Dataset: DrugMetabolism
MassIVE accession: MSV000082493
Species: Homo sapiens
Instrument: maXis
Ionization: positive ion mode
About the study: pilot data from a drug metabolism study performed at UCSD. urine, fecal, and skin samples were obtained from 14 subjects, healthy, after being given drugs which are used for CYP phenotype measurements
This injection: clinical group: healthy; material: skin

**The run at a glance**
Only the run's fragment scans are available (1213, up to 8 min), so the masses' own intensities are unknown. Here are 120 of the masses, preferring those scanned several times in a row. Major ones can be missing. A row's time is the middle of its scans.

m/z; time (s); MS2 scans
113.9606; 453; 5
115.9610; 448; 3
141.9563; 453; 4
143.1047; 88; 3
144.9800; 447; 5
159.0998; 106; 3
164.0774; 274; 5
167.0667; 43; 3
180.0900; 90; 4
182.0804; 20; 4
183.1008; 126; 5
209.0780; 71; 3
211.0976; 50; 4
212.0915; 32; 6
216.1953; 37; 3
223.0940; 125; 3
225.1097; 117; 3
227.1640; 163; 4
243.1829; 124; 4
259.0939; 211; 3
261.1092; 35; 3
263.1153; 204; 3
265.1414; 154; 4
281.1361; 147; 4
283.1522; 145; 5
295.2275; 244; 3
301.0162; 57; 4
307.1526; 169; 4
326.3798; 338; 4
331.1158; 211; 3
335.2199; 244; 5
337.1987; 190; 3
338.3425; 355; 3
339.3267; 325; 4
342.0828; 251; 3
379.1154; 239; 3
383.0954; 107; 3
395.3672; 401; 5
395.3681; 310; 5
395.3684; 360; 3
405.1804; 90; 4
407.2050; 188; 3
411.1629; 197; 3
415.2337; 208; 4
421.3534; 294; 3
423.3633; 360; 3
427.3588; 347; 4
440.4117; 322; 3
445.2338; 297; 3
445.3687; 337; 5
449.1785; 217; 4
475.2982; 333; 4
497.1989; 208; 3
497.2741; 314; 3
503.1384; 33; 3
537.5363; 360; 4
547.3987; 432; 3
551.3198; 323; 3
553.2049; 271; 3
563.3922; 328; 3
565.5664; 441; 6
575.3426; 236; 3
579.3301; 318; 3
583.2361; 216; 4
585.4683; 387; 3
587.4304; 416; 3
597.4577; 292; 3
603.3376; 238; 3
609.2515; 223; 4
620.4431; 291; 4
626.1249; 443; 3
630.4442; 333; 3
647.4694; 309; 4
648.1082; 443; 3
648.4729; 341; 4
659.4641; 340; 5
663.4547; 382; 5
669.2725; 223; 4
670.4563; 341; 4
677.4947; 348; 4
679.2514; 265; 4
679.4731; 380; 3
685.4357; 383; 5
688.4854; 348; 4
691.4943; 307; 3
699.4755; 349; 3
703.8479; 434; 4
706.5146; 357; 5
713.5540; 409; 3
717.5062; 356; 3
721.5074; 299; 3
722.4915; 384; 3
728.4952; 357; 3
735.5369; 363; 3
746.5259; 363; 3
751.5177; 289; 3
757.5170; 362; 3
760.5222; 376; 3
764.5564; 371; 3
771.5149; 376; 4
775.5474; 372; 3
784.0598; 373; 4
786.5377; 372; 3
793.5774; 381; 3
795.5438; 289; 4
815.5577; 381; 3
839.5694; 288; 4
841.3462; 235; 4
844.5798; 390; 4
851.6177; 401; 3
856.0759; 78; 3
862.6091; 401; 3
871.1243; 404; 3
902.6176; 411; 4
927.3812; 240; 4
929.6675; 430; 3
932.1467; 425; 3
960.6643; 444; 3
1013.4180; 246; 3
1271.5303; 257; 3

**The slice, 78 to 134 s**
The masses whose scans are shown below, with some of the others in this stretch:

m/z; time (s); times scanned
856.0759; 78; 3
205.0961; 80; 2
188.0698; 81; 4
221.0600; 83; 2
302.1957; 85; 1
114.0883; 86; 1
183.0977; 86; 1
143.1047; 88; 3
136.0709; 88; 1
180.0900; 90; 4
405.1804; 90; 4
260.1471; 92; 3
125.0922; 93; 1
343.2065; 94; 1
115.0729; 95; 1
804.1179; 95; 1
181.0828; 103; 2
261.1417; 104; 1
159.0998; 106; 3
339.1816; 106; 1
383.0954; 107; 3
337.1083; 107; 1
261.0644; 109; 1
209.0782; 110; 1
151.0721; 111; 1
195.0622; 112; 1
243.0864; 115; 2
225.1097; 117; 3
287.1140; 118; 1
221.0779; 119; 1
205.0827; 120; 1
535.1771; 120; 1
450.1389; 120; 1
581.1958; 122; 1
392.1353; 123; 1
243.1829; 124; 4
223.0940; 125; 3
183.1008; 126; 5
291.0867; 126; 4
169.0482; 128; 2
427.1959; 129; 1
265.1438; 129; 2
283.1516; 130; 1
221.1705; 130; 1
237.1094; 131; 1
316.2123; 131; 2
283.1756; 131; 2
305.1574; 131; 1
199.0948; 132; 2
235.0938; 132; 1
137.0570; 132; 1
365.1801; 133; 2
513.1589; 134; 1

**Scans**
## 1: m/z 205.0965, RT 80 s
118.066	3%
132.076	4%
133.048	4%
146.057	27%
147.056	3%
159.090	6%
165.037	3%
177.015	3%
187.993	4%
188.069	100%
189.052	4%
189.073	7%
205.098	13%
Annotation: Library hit: Tryptophan; C11H12N2O2; [M+H]+; NC(Cc1c[nH]c2ccccc12)C(=O)O. The spectrum does not separate it from O=C(O)CNCc1c[nH]c2ccccc12.
Assigned peaks: m/z 118.066 C8H8N+ (C3H5NO2 lost); m/z 159.090 C10H11N2+ (CH2O2 lost); m/z 188.069 C11H10NO2+ (NH3 lost); m/z 205.098 precursor

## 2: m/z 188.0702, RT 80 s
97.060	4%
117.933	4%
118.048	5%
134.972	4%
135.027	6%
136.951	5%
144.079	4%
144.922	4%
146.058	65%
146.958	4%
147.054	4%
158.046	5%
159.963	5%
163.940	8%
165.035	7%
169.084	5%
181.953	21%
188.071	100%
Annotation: Comes out with scan 1, and together they fit one molecule, C11H12N2O2, as [M+H]+ there and [M+H-NH3]+ here. That would make the ion C11H10NO2+.
Assigned peaks: m/z 144.079 C10H10N+ (CO2 lost); m/z 146.058 C9H8NO+ (C2H2O lost); m/z 188.071 precursor

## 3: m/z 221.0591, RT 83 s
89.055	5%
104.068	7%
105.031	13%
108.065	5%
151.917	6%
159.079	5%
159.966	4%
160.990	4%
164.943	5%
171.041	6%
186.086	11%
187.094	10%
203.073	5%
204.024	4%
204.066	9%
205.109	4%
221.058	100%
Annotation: Ion formula C10H10ClN4+; adduct and structure open. A better scan would help confirm this.

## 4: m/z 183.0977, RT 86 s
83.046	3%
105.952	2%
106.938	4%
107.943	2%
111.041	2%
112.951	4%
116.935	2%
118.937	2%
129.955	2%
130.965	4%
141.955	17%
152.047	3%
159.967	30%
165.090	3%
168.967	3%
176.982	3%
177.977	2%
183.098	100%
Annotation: Likely inorganic or metal-containing ion. A better scan would help confirm this. (p = 0.78)

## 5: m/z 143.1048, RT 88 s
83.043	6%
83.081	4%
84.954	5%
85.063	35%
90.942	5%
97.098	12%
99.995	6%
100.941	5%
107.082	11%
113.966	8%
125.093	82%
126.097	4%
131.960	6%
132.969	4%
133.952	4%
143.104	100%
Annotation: Best ion formula, uncertain: C6H16NaO2+. This ion alone may not settle the call. (p = 0.76).
Assigned peaks: m/z 125.093 C6H14NaO+ (H2O lost); m/z 143.104 precursor

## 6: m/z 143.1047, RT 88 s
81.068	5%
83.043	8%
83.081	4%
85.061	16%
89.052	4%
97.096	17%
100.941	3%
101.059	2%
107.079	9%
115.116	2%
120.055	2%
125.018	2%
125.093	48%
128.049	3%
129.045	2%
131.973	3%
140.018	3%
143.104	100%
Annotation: Best ion formula, uncertain: C6H16NaO2+. This ion alone may not settle the call. (p = 0.79).
Assigned peaks: m/z 125.093 C6H14NaO+ (H2O lost); m/z 143.104 precursor

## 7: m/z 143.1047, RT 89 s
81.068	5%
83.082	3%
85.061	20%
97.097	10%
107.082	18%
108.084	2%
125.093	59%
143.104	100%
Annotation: Best ion formula, uncertain: C6H16NaO2+. This ion alone may not settle the call. (p = 0.81).
Assigned peaks: m/z 125.093 C6H14NaO+ (H2O lost); m/z 143.104 precursor

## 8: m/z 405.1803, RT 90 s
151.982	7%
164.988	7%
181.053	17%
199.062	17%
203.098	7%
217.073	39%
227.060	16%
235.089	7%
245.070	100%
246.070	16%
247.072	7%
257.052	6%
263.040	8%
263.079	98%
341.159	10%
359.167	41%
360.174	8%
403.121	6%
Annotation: Best ion formula, uncertain: C24H25N2O4+. A better scan would help confirm this. (p = 0.78).
Assigned peaks: m/z 217.073 C15H9N2+; m/z 245.070 C16H9N2O+; m/z 263.079 C16H11N2O2+

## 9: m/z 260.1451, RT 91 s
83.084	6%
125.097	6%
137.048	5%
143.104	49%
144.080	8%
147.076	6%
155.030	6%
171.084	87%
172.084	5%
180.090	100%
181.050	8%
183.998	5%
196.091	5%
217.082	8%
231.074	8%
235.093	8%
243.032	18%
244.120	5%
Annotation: Low-mass fragments fit 125.097 C8H13O+, 83.084 C6H11+.

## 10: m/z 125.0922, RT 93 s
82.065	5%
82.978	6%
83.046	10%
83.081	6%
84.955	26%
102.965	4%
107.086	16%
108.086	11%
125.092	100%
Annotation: Best ion formula, uncertain: C6H14NaO+. A better scan would help confirm this.

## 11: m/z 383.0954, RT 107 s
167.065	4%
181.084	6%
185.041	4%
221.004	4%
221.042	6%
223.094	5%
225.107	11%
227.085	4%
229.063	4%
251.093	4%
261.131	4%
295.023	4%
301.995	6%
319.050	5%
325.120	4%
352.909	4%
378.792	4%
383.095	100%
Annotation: Best ion formula, uncertain: C15H20NaO10+. A better scan would help confirm this.

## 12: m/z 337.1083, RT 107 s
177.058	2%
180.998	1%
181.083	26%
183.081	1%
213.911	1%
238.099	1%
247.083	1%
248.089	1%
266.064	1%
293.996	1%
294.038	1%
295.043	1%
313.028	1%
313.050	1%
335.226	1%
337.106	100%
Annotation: Best ion formula, uncertain: C18H18NaO5+. This ion alone may not settle the call.

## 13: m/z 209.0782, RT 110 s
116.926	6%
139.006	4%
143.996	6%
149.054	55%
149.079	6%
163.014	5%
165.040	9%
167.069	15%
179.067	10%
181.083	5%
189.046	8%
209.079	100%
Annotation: Best ion formula, uncertain: C9H14NaO4+.

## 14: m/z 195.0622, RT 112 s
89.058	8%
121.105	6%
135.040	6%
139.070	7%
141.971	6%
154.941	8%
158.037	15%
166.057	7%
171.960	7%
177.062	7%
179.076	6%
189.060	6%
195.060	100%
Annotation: Best ion formula, uncertain: C8H12NaO4+. A better scan would help confirm this.

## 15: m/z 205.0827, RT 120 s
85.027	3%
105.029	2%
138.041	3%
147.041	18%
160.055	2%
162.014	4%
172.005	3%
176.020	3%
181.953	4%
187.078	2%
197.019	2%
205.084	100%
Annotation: Best ion formula, uncertain: C10H14NaO3+. A better scan would help confirm this.

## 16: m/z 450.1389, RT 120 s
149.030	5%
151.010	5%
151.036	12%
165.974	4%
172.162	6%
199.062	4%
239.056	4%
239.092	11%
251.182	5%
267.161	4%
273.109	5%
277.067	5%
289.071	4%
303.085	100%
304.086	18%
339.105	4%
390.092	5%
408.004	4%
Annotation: Unknown.

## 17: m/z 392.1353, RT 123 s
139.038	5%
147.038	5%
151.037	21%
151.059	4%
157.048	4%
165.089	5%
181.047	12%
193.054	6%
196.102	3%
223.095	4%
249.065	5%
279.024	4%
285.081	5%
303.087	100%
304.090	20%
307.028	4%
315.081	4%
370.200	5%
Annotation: Best ion formula, uncertain: C19H22NO8+. (p = 0.77).
Assigned peaks: m/z 139.038 C7H7O3+; m/z 151.037 C8H7O3+; m/z 157.048 C7H9O4+; m/z 165.089 C10H13O2+; m/z 181.047 C9H9O4+; m/z 303.087 C16H15O6+ (C3H7NO2 lost)

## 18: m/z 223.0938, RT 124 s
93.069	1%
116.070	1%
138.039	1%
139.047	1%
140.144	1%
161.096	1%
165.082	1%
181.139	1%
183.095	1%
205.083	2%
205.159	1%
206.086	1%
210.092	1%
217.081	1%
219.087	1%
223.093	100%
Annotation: Ion formula C10H16NaO4+; adduct and structure open. A better scan would help confirm this.

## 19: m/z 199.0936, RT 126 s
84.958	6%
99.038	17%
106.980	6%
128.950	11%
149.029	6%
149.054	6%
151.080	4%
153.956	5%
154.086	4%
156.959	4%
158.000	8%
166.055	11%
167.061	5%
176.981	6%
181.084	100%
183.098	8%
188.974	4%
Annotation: No confident match or formula.

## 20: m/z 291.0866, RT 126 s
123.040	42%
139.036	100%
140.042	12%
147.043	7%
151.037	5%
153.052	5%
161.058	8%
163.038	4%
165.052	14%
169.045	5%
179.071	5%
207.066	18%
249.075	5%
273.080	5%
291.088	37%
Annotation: Ion formula C15H15O6+; adduct and structure open. A better scan would help confirm this. Much of the strong signal is not assigned to this ion.

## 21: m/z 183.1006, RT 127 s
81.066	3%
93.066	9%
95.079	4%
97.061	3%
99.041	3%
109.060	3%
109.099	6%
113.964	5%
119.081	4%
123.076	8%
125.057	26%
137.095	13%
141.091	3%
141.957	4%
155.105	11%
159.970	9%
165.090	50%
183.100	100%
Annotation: Best ion formula, uncertain: C10H15O3+. (p = 0.81).
Assigned peaks: m/z 137.095 C9H13O+ (CH2O2 lost); m/z 141.091 C8H13O2+ (C2H2O lost); m/z 155.105 C9H15O2+ (CO lost); m/z 165.090 C10H13O2+ (H2O lost); m/z 183.100 precursor

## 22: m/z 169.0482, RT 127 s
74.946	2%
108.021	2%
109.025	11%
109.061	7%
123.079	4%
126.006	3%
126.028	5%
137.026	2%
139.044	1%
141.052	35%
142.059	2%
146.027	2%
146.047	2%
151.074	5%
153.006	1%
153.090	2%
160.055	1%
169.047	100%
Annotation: Tentatively 2,6-Dimethoxyquinone, COC1=CC(=O)C=C(OC)C1=O (C8H8O4, [M+H]+). A better scan would help confirm this. (p = 0.68).
Possible structures for C8H8O4 [M+H]+ (probability): 0.68 2,6-Dimethoxyquinone, COC1=CC(=O)C=C(OC)C1=O; 0.07 2,5-Dimethoxy-1,4-benzoquinone, COC1=CC(=O)C(OC)=CC1=O; 0.03 3,5-dimethoxycyclohexa-3,5-diene-1,2-dione, COC1=CC(=O)C(=O)C(OC)=C1; 0.03 4,5-dimethoxycyclohexa-3,5-diene-1,2-dione, COC1=CC(=O)C(=O)C=C1OC; 0.19 other
Assigned peaks: m/z 141.052 C7H9O3+ (CO lost); m/z 169.047 precursor

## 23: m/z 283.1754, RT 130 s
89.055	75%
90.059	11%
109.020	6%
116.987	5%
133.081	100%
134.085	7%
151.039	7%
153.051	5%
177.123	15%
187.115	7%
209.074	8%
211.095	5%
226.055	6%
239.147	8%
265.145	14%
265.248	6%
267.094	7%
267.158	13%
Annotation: Best ion formula, uncertain: C12H27O7+. Much of the strong signal is not assigned to this ion.

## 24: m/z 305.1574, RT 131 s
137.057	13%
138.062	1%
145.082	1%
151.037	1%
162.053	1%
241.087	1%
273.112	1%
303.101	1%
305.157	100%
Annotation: Tentatively Hexaethylene glycol, OCCOCCOCCOCCOCCOCCO (C12H26O7, [M+Na]+). This ion alone may not settle the call. (p = 0.54)

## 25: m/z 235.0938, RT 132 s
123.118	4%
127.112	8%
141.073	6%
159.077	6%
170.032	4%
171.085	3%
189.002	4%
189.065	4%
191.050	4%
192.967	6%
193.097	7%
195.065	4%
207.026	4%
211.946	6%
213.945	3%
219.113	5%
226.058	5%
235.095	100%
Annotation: Ion formula C11H16NaO4+; adduct and structure open. This ion alone may not settle the call.

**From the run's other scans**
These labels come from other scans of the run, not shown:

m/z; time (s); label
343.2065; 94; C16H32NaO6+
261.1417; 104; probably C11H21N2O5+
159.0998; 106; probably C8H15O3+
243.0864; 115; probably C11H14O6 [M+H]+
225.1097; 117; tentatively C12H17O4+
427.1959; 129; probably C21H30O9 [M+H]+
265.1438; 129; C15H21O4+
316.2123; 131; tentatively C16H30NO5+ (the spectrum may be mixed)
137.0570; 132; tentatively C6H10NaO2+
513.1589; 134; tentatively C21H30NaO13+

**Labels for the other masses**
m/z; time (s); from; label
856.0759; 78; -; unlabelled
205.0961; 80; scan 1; putatively Tryptophan or an isomer, C11H12N2O2 [M+H]+
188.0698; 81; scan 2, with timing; probably [M+H-NH3]+ of the molecule that gives 205.0961 (putatively Tryptophan or an isomer)
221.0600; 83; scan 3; probably C10H10ClN4+
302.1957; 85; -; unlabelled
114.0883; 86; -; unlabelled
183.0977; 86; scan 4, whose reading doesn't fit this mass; unlabelled
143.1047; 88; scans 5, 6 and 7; tentatively C6H16NaO2+
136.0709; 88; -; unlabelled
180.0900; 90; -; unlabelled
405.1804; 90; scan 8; tentatively C24H25N2O4+
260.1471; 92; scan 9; unlabelled
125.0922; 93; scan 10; tentatively C6H14NaO+
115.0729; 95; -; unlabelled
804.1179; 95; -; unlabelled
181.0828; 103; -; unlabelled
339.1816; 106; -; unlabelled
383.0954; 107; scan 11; tentatively C15H20NaO10+
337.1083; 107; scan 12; tentatively C18H18NaO5+
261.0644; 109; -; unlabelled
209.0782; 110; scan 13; tentatively C9H14NaO4+
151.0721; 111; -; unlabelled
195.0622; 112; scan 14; tentatively C8H12NaO4+
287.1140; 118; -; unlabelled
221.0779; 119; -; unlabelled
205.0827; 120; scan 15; tentatively C10H14NaO3+
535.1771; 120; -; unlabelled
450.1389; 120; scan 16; unlabelled
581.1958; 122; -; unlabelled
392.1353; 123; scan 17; tentatively C19H22NO8+
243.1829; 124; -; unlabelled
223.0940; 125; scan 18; probably C10H16NaO4+
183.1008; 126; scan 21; tentatively C10H15O3+
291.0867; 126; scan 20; probably C15H15O6+ (the spectrum may be mixed)
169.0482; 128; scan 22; tentatively 2,6-Dimethoxyquinone, C8H8O4 [M+H]+
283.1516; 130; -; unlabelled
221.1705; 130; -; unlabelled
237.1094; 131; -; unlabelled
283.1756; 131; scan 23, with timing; probably [M+H]+ of the molecule that gives 305.1574 (tentatively Hexaethylene glycol), usually a lab contaminant
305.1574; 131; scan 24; tentatively Hexaethylene glycol, C12H26O7 [M+Na]+, usually a lab contaminant
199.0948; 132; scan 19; unlabelled
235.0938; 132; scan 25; probably C11H16NaO4+
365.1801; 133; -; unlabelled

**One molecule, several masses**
- At 80 s, 2 masses probably come from one molecule, putatively Tryptophan or an isomer (C11H12N2O2): 205.0961 [M+H]+ and 188.0698 [M+H-NH3]+.
- At 131 s, 2 masses probably come from one molecule, tentatively Hexaethylene glycol (C12H26O7), usually a lab contaminant: 305.1574 [M+Na]+ and 283.1756 [M+H]+.